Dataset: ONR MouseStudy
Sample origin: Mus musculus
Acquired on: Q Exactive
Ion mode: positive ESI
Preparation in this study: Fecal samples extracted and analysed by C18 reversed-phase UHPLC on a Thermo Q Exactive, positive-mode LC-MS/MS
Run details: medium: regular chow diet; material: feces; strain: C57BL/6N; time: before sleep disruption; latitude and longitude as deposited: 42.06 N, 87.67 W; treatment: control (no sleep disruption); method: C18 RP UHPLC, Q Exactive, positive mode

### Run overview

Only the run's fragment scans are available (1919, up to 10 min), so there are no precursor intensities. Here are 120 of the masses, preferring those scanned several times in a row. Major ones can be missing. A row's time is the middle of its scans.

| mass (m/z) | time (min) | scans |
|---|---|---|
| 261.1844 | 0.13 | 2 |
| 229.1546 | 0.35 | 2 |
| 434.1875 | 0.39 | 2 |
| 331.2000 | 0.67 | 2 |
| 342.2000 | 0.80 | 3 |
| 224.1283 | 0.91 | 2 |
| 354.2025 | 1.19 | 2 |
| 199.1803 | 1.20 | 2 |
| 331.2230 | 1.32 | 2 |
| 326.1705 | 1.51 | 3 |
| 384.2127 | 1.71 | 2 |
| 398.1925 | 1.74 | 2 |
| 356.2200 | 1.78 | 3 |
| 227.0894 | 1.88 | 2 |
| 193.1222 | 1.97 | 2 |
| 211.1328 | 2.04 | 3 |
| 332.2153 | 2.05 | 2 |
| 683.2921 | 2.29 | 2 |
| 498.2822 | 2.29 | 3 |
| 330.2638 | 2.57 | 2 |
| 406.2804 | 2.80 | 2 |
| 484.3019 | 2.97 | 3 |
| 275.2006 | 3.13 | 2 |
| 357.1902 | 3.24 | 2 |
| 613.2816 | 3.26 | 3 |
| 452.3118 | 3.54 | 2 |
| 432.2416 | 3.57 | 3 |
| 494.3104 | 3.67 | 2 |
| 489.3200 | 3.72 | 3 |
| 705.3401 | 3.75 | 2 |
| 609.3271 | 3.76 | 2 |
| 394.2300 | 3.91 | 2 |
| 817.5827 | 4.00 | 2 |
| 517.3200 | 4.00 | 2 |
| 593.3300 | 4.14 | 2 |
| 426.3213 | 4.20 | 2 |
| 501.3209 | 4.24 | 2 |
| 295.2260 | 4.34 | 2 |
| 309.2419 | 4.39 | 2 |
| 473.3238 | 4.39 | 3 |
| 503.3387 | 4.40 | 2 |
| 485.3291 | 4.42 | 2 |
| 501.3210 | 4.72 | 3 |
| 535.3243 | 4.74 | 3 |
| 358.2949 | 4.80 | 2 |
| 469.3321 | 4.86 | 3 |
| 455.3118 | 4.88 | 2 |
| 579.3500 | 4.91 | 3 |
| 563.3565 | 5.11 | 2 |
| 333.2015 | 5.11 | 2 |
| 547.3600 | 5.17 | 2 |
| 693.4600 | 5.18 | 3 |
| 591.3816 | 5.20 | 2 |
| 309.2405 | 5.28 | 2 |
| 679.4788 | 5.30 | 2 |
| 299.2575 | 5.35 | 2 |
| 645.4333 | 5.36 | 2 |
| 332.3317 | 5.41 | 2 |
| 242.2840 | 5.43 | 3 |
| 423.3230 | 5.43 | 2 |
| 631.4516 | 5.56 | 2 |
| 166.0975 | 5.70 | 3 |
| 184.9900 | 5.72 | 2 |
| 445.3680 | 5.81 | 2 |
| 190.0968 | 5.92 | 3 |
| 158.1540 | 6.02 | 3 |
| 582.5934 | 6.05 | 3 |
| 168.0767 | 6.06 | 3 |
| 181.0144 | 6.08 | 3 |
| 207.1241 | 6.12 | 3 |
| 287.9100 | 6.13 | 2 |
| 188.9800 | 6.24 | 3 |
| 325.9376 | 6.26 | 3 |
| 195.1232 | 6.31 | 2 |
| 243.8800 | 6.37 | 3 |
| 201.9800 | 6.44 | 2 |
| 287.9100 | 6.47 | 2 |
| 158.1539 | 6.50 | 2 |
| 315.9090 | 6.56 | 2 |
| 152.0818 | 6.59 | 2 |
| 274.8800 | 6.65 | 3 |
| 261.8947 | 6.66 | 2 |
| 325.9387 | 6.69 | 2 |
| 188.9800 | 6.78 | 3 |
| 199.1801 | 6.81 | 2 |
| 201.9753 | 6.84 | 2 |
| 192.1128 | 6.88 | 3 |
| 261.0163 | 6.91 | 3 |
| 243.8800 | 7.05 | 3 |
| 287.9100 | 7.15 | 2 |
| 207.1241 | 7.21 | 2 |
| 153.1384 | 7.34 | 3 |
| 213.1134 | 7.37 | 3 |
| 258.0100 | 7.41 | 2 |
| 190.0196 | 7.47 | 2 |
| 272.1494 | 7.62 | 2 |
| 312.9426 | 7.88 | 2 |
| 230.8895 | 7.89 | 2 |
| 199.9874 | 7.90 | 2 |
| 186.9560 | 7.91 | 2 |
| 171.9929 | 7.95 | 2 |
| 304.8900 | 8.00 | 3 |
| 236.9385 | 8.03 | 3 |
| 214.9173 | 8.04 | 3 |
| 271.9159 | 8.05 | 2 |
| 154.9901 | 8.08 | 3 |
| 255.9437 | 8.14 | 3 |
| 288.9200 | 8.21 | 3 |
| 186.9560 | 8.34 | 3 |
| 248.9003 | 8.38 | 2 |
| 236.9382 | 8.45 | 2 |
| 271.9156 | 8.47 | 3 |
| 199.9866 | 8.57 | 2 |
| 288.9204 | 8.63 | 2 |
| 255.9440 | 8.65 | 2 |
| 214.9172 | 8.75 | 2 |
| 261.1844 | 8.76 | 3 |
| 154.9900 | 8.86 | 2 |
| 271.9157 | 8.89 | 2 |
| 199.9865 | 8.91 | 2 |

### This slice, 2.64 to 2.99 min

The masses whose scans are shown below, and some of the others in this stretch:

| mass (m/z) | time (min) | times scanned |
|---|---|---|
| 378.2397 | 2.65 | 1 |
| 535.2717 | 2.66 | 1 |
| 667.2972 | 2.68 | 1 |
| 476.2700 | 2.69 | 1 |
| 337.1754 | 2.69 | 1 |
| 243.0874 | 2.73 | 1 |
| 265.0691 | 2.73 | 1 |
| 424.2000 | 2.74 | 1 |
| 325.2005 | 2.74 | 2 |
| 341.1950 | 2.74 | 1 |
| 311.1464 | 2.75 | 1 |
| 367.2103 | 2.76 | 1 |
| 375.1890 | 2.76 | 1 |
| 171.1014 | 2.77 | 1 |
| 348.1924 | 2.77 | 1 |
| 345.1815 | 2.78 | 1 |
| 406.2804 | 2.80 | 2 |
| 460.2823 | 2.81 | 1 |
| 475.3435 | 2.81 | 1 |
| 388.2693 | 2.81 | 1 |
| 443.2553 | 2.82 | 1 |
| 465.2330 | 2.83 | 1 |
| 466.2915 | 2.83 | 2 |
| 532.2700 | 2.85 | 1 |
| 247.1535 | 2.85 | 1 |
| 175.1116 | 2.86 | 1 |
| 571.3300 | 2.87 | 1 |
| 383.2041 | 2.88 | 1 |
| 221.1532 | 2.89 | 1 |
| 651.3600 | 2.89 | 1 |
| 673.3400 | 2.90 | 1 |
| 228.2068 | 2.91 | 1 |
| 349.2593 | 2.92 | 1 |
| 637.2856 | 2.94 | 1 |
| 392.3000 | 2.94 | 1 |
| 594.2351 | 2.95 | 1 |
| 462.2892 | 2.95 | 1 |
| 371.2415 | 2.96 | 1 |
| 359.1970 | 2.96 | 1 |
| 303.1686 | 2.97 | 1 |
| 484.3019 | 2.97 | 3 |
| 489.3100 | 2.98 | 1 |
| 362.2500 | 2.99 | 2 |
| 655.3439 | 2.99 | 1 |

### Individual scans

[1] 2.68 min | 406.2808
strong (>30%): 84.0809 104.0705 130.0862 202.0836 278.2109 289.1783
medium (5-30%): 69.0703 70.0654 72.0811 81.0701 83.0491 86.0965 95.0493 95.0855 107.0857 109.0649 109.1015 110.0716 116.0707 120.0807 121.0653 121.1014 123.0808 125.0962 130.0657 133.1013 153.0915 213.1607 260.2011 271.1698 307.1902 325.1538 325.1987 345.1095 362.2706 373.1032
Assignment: Ranked ion formulas (unconfirmed): C20H40NO7+, score 0.53. Assuming C20H40NO7+: fragments: 325.1987 C18H29O5+, 307.1902 C18H27O4+, 289.1783 C18H25O3+, 278.2109 C17H28NO2+, 260.2011 C17H26NO+, 153.0915 C9H13O2+, 125.0962 C8H13O+, 123.0808 C8H11O+, 121.0653 C8H9O+, 109.1015 C8H13+, 109.0649 C7H9O+, 107.0857 C8H11+, 95.0855 C7H11+, 95.0493 C6H7O+, 83.0491 C5H7O+, 81.0701 C6H9+, 69.0703 C5H9+. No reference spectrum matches.

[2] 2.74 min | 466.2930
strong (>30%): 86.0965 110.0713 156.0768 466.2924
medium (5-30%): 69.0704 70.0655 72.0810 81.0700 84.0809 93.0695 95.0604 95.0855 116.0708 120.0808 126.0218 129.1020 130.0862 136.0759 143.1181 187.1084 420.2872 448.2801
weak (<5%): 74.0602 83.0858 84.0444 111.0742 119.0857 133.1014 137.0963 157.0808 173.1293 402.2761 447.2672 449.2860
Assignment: Ion formula probably C24H40N3O6+. (p = 0.53).
Fragment ions: 69.0704 C5H9+; 70.0655 C4H8N+; 72.0810 C4H10N+; 81.0700 C6H9+; 84.0809 C5H10N+; 86.0965 C5H12N+; 93.0695 C7H9+; 95.0604 C5H7N2+; 95.0855 C7H11+; 110.0713 C5H8N3+; 116.0708 C5H10NO2+; 120.0808 C8H10N+; 129.1020 C6H13N2O+; 130.0862 C6H12NO2+; 136.0759 C8H10NO+; 143.1181 C7H15N2O+; 156.0768 C6H10N3O2+; 187.1084 C8H15N2O3+; 420.2872 C23H38N3O4+ (CH2O2 lost); 448.2801 C24H38N3O5+ (H2O lost); 466.2924 C24H40N3O6+ precursor

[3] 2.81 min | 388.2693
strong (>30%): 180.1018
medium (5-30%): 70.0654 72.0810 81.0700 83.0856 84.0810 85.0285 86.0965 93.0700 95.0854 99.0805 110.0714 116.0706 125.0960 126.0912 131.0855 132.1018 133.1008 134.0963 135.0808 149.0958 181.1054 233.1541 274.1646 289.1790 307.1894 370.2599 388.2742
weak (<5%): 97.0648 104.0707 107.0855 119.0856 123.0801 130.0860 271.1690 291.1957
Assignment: Ranked ion formulas (unconfirmed): C20H38NO6+, score 0.87. Top candidate: [M+H]+ of C20H37NO6. Assuming C20H38NO6+: peaks explained: 370.2599 C20H36NO5+, 307.1894 C18H27O4+, 291.1957 C18H27O3+, 289.1790 C18H25O3+, 274.1646 C13H24NO5+, 271.1690 C18H23O2+, 180.1018 C10H14NO2+, 149.0958 C10H13O+, 135.0808 C9H11O+, 134.0963 C9H12N+, 132.1018 C6H14NO2+, 131.0855 C10H11+, 130.0860 C6H12NO2+, 126.0912 C7H12NO+, 125.0960 C8H13O+, 123.0801 C8H11O+, 119.0856 C9H11+, 116.0706 C5H10NO2+, 107.0855 C8H11+, 104.0707 C4H10NO2+, 99.0805 C6H11O+, 97.0648 C6H9O+, 95.0854 C7H11+, 93.0700 C7H9+, 86.0965 C5H12N+, 85.0285 C4H5O2+, 84.0810 C5H10N+, 83.0856 C6H11+, 81.0700 C6H9+, 72.0810 C4H10N+, 70.0654 C4H8N+. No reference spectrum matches.

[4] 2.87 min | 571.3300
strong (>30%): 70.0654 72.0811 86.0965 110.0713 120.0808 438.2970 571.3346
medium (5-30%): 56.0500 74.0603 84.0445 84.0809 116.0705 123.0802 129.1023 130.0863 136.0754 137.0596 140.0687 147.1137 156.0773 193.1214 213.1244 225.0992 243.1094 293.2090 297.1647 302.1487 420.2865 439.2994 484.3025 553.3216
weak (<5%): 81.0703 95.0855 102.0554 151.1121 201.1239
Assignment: Losses from the precursor: H2O to 553.3216. Small ions: 120.0808 C8H10N+, 116.0705 C5H10NO2+, 86.0965 C5H12N+, 84.0809 C5H10N+, 84.0445 C4H6NO+, 74.0603 C3H8NO+, 72.0811 C4H10N+, 70.0654 C4H8N+, 56.0500 C3H6N+. Ranked ion formulas (unconfirmed): C31H47N4O4S+, score 0.09. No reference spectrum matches.

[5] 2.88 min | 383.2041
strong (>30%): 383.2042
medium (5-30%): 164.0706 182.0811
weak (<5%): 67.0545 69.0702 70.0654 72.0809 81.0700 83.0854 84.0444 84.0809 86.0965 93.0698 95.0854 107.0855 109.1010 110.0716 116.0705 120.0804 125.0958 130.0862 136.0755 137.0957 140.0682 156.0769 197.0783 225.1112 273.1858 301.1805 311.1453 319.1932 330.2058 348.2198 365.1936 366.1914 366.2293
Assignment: Losses from the precursor: H2O to 365.1936. Small ions: 109.1010 C8H13+, 107.0855 C8H11+, 95.0854 C7H11+, 86.0965 C5H12N+, 84.0809 C5H10N+, 81.0700 C6H9+, 72.0809 C4H10N+, 70.0654 C4H8N+. No confident formula. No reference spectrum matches.

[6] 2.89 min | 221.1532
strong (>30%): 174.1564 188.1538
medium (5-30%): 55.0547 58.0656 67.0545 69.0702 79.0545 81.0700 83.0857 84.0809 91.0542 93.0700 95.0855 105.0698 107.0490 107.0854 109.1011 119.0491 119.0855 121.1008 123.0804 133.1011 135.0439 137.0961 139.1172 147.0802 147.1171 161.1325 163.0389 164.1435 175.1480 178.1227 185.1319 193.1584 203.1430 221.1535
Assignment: Losses from the precursor: H2O to 203.1430, CH2O2 to 175.1480, C2H4O2 to 161.1325. Small ions: 164.1435 C11H18N+, 161.1325 C12H17+, 147.1171 C11H15+, 119.0855 C9H11+, 109.1011 C8H13+, 107.0854 C8H11+, 105.0698 C8H9+, 95.0855 C7H11+, 93.0700 C7H9+, 91.0542 C7H7+, 84.0809 C5H10N+, 83.0857 C6H11+, 81.0700 C6H9+, 79.0545 C6H7+, 69.0702 C5H9+, 67.0545 C5H7+, 58.0656 C3H8N+, 55.0547 C4H7+. No confident formula. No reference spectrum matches.

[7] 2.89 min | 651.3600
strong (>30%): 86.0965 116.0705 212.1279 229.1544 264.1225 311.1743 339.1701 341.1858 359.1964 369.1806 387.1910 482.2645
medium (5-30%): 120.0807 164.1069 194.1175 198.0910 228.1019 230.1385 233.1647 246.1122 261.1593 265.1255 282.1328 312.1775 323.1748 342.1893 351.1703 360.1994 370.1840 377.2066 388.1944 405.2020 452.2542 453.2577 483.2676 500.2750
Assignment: Ion formula probably C32H51N4O10+. (p = 0.64).
Fragment ions: 86.0965 C5H12N+; 116.0705 C5H10NO2+; 120.0807 C8H10N+; 164.1069 C10H14NO+; 194.1175 C11H16NO2+; 198.0910 C13H12NO+; 212.1279 C11H18NO3+; 228.1019 C14H14NO2+; 229.1544 C11H21N2O3+; 230.1385 C11H20NO4+; 233.1647 C14H21N2O+; 246.1122 C14H16NO3+; 261.1593 C15H21N2O2+; 264.1225 C14H18NO4+; 282.1328 C14H20NO5+; 311.1743 C19H23N2O2+; 323.1748 C20H23N2O2+; 339.1701 C20H23N2O3+; 341.1858 C20H25N2O3+; 351.1703 C21H23N2O3+; 359.1964 C20H27N2O4+; 369.1806 C21H25N2O4+; 377.2066 C20H29N2O5+; 387.1910 C21H27N2O5+; 405.2020 C21H29N2O6+; 500.2750 C27H38N3O6+

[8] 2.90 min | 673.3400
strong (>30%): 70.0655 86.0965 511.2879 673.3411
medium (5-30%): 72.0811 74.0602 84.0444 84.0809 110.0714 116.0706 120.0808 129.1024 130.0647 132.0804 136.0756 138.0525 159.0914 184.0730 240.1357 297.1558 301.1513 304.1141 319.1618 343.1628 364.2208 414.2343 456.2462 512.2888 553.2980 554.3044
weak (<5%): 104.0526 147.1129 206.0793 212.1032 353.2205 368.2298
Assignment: Ion formula probably C32H50N4NaO10+. (p = 0.71).
Fragment ions: 70.0655 C4H8N+; 72.0811 C4H10N+; 74.0602 C3H8NO+; 84.0444 C4H6NO+; 84.0809 C5H10N+; 86.0965 C5H12N+; 110.0714 C5H8N3+; 116.0706 C5H10NO2+; 120.0808 C8H10N+; 129.1024 C6H13N2O+; 130.0647 C9H8N+; 132.0804 C9H10N+; 136.0756 C8H10NO+; 138.0525 C5H9NNaO2+; 147.1129 C6H15N2O2+; 159.0914 C10H11N2+; 206.0793 C9H13NNaO3+; 673.3411 C32H50N4NaO10+ precursor

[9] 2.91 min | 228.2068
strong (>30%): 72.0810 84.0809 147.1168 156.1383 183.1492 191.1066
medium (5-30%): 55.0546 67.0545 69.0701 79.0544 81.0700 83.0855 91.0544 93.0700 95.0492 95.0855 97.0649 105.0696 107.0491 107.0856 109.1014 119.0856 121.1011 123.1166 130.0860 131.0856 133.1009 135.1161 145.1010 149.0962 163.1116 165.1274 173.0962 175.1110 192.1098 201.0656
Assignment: Ion formula C12H26N3O+; adduct and structure open. A better scan would help confirm this. (p = 0.94).
Fragment ions: 55.0546 C4H7+; 67.0545 C5H7+; 69.0701 C5H9+; 72.0810 C4H10N+; 79.0544 C6H7+; 81.0700 C6H9+; 83.0855 C6H11+; 84.0809 C5H10N+; 91.0544 C7H7+; 93.0700 C7H9+; 95.0492 C6H7O+; 95.0855 C7H11+; 97.0649 C6H9O+; 105.0696 C8H9+; 107.0491 C7H7O+; 107.0856 C8H11+; 109.1014 C8H13+; 119.0856 C9H11+; 123.1166 C9H15+; 135.1161 C10H15+; 156.1383 C9H18NO+ (C3H8N2 lost); 183.1492 C10H19N2O+ (C2H7N lost)

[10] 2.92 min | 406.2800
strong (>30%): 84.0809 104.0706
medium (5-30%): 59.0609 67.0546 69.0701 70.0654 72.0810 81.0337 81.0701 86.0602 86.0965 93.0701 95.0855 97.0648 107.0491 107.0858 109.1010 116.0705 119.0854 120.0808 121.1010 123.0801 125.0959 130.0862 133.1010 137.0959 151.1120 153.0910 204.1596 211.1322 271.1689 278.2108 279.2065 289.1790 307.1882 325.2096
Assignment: Ranked ion formulas (unconfirmed): C20H40NO7+, score 0.59. Assuming C20H40NO7+: fragment formulas: 307.1882 C18H27O4+, 289.1790 C18H25O3+, 278.2108 C17H28NO2+, 211.1322 C12H19O3+, 204.1596 C10H22NO3+, 153.0910 C9H13O2+, 151.1120 C10H15O+, 137.0959 C9H13O+, 125.0959 C8H13O+, 123.0801 C8H11O+, 119.0854 C9H11+, 109.1010 C8H13+, 107.0858 C8H11+, 107.0491 C7H7O+, 97.0648 C6H9O+, 95.0855 C7H11+, 93.0701 C7H9+, 81.0701 C6H9+, 81.0337 C5H5O+, 69.0701 C5H9+, 67.0546 C5H7+. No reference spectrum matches.

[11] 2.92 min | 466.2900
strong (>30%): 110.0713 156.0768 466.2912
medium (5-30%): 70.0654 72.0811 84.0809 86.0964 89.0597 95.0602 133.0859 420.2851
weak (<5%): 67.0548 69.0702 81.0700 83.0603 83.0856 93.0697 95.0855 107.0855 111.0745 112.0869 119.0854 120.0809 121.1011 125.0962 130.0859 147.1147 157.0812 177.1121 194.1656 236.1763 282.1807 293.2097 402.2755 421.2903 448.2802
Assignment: C24H40N3O6+; most likely C24H39N3O6 as [M+H]+. No structure assigned. (p = 0.74). Class: Carboxylic acids and derivatives. A better scan would help confirm this.
Fragment ions: 67.0548 C5H7+; 70.0654 C4H8N+; 72.0811 C4H10N+; 81.0700 C6H9+; 83.0603 C4H7N2+; 84.0809 C5H10N+; 86.0964 C5H12N+; 93.0697 C7H9+; 95.0602 C5H7N2+; 95.0855 C7H11+; 107.0855 C8H11+; 110.0713 C5H8N3+; 112.0869 C5H10N3+; 120.0809 C8H10N+; 125.0962 C8H13O+; 130.0859 C6H12NO2+; 156.0768 C6H10N3O2+; 194.1656 C11H20N3+; 282.1807 C14H24N3O3+; 420.2851 C23H38N3O4+ (CH2O2 lost); 448.2802 C24H38N3O5+ (H2O lost); 466.2912 C24H40N3O6+ precursor

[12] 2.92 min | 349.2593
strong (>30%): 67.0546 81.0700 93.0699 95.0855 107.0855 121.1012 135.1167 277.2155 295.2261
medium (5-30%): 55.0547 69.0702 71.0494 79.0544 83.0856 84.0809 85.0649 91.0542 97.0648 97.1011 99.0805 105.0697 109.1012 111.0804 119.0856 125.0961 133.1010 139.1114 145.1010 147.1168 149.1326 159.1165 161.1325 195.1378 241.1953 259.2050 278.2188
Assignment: Small ions: 161.1325 C12H17+, 159.1165 C12H15+, 149.1326 C11H17+, 147.1168 C11H15+, 145.1010 C11H13+, 135.1167 C10H15+, 119.0856 C9H11+, 109.1012 C8H13+, 107.0855 C8H11+, 105.0697 C8H9+, 97.1011 C7H13+, 95.0855 C7H11+, 93.0699 C7H9+, 91.0542 C7H7+, 84.0809 C5H10N+, 83.0856 C6H11+, 81.0700 C6H9+, 79.0544 C6H7+, 69.0702 C5H9+, 67.0546 C5H7+, 55.0547 C4H7+. No confident formula. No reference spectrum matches.

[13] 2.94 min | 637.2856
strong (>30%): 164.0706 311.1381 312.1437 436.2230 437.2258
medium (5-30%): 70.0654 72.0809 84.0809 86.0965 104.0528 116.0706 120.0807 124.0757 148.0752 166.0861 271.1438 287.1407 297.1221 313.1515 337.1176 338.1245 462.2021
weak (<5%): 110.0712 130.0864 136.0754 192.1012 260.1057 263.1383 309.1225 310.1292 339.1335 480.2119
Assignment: C33H41N4O9+; most likely C33H40N4O9 as [M+H]+. No structure assigned. (p = 0.77).
Fragment ions: 70.0654 C4H8N+; 72.0809 C4H10N+; 84.0809 C5H10N+; 86.0965 C5H12N+; 110.0712 C5H8N3+; 116.0706 C5H10NO2+; 120.0807 C8H10N+; 124.0757 C7H10NO+; 148.0752 C9H10NO+; 164.0706 C9H10NO2+; 166.0861 C9H12NO2+; 271.1438 C16H19N2O2+; 287.1407 C16H19N2O3+; 297.1221 C17H17N2O3+; 311.1381 C18H19N2O3+; 337.1176 C19H17N2O4+; 338.1245 C16H20NO7+; 339.1335 C19H19N2O4+; 436.2230 C25H30N3O4+; 462.2021 C26H28N3O5+

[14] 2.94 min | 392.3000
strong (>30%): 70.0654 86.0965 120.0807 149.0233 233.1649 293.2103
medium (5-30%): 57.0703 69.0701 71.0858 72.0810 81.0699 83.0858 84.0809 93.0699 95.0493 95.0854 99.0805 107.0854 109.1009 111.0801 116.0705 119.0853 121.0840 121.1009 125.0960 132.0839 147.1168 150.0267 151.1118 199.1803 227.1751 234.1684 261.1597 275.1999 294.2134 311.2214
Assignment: Small ions: 147.1168 C11H15+, 120.0807 C8H10N+, 119.0853 C9H11+, 116.0705 C5H10NO2+, 109.1009 C8H13+, 107.0854 C8H11+, 95.0854 C7H11+, 93.0699 C7H9+, 86.0965 C5H12N+, 84.0809 C5H10N+, 83.0858 C6H11+, 81.0699 C6H9+, 72.0810 C4H10N+, 71.0858 C5H11+, 70.0654 C4H8N+, 69.0701 C5H9+, 57.0703 C4H9+. No confident formula. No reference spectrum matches.

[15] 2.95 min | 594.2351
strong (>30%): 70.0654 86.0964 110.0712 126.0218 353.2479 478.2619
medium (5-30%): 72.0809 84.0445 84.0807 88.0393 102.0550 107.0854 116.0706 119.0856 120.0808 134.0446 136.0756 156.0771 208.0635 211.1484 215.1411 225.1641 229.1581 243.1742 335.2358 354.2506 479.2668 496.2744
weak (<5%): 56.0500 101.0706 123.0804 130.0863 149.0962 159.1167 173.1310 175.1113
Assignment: Ion formula probably C26H44NO10S2+. (p = 0.85). Class: Steroids and steroid derivatives. A better scan would help confirm this.
Fragment ions: 56.0500 C3H6N+; 70.0654 C4H8N+; 72.0809 C4H10N+; 84.0445 C4H6NO+; 84.0807 C5H10N+; 86.0964 C5H12N+; 88.0393 C3H6NO2+; 102.0550 C4H8NO2+; 107.0854 C8H11+; 116.0706 C5H10NO2+; 119.0856 C9H11+; 120.0808 C8H10N+; 123.0804 C8H11O+; 126.0218 C2H8NO3S+; 134.0446 C4H8NO4+; 136.0756 C8H10NO+; 149.0962 C10H13O+; 159.1167 C12H15+; 175.1113 C12H15O+; 208.0635 C7H14NO4S+; 211.1484 C16H19+; 225.1641 C17H21+; 229.1581 C16H21O+; 243.1742 C17H23O+; 335.2358 C24H31O+; 353.2479 C24H33O2+; 478.2619 C22H40NO10+; 496.2744 C26H42NO6S+ (H2O4S lost)

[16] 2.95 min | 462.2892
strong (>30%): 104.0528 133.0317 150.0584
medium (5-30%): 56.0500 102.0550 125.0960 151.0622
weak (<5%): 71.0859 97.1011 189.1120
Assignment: Ion formula probably C23H44NO6S+. (p = 0.72).
Fragment ions: 56.0500 C3H6N+; 97.1011 C7H13+; 102.0550 C4H8NO2+; 104.0528 C4H10NS+; 125.0960 C8H13O+; 133.0317 C5H9O2S+; 150.0584 C5H12NO2S+; 189.1120 C9H17O4+

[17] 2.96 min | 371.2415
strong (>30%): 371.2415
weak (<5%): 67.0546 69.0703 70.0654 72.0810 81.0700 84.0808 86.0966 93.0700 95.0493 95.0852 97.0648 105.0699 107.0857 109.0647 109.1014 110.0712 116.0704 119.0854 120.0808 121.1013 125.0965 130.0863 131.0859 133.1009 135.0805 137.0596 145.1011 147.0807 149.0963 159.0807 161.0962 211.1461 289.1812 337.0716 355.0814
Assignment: Small ions: 145.1011 C11H13+, 131.0859 C10H11+, 125.0965 C8H13O+, 120.0808 C8H10N+, 119.0854 C9H11+, 116.0704 C5H10NO2+, 109.1014 C8H13+, 107.0857 C8H11+, 105.0699 C8H9+, 95.0852 C7H11+, 93.0700 C7H9+, 86.0966 C5H12N+, 84.0808 C5H10N+, 81.0700 C6H9+, 72.0810 C4H10N+, 70.0654 C4H8N+, 69.0703 C5H9+, 67.0546 C5H7+. No confident formula. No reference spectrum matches.

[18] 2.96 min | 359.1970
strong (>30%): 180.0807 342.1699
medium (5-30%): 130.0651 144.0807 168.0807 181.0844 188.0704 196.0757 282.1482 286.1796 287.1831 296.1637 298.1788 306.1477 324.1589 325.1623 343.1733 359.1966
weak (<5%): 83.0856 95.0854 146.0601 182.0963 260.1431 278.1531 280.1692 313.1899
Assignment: C20H27N2O4+; most likely C20H26N2O4 as [M+H]+. No structure assigned. (p = 0.87).
Structure candidates for C20H26N2O4 [M+H]+, most likely first: O=C(O)CCCCCCCC1NC(C(=O)O)Cc2c1[nH]c1ccccc21 (in silico) 0.17; other 0.83
Fragment ions: 130.0651 C9H8N+; 144.0807 C10H10N+; 168.0807 C12H10N+; 180.0807 C13H10N+; 182.0963 C13H12N+; 188.0704 C11H10NO2+; 196.0757 C13H10NO+; 260.1431 C19H18N+; 282.1482 C18H20NO2+ (C2H7NO2 lost); 286.1796 C18H24NO2+ (C2H3NO2 lost); 296.1637 C19H22NO2+ (CH5NO2 lost); 298.1788 C19H24NO2+ (CH3NO2 lost); 306.1477 C20H20NO2+ (2 H2O + NH3 lost); 313.1899 C19H25N2O2+ (CH2O2 lost); 324.1589 C20H22NO3+ (H2O + NH3 lost); 342.1699 C20H24NO4+ (NH3 lost); 359.1966 C20H27N2O4+ precursor

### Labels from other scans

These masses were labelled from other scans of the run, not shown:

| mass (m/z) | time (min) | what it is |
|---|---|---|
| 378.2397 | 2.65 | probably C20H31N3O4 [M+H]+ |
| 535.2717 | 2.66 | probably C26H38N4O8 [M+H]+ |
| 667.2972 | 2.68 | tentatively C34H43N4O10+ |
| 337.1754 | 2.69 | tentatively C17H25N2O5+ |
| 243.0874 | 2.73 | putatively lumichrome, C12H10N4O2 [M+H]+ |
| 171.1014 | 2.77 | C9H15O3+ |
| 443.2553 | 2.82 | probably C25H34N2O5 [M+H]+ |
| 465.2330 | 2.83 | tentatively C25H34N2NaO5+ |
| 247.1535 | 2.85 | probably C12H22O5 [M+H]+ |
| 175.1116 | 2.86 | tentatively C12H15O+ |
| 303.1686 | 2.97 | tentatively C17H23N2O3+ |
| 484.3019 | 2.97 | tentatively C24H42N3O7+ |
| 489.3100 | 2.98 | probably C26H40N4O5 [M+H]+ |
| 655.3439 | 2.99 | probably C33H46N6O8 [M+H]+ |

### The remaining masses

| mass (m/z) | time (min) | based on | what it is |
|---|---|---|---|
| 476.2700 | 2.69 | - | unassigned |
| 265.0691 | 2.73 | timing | probably [M+Na]+ of the molecule that gives 243.0874 (putatively lumichrome) |
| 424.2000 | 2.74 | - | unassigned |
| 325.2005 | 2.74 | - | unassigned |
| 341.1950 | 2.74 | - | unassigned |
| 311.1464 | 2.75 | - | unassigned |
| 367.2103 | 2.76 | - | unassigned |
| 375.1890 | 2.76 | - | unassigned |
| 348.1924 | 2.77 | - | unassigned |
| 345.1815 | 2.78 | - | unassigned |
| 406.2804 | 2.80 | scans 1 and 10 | unassigned |
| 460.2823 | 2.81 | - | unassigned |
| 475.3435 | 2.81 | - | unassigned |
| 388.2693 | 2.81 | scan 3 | unassigned |
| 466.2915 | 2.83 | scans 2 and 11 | probably C24H39N3O6 [M+H]+ |
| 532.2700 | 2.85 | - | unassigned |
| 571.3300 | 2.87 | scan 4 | unassigned |
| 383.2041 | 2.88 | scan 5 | unassigned |
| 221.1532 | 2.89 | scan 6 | unassigned |
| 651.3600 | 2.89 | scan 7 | tentatively C32H51N4O10+ |
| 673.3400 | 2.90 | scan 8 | tentatively C32H50N4NaO10+ |
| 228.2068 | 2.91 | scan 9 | probably C12H26N3O+ |
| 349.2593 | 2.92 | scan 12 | unassigned |
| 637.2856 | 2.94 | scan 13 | probably C33H40N4O9 [M+H]+ |
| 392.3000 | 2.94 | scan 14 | unassigned |
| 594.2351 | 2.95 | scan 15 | tentatively C26H44NO10S2+ |
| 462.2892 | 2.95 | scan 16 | tentatively C23H44NO6S+ |
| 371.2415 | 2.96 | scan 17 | unassigned |
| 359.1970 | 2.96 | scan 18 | probably C20H26N2O4 [M+H]+ |
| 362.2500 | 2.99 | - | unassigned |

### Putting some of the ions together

- At 2.73 min, 2 masses probably come from one molecule, putatively lumichrome (C12H10N4O2): 243.0874 [M+H]+ and 265.0691 [M+Na]+.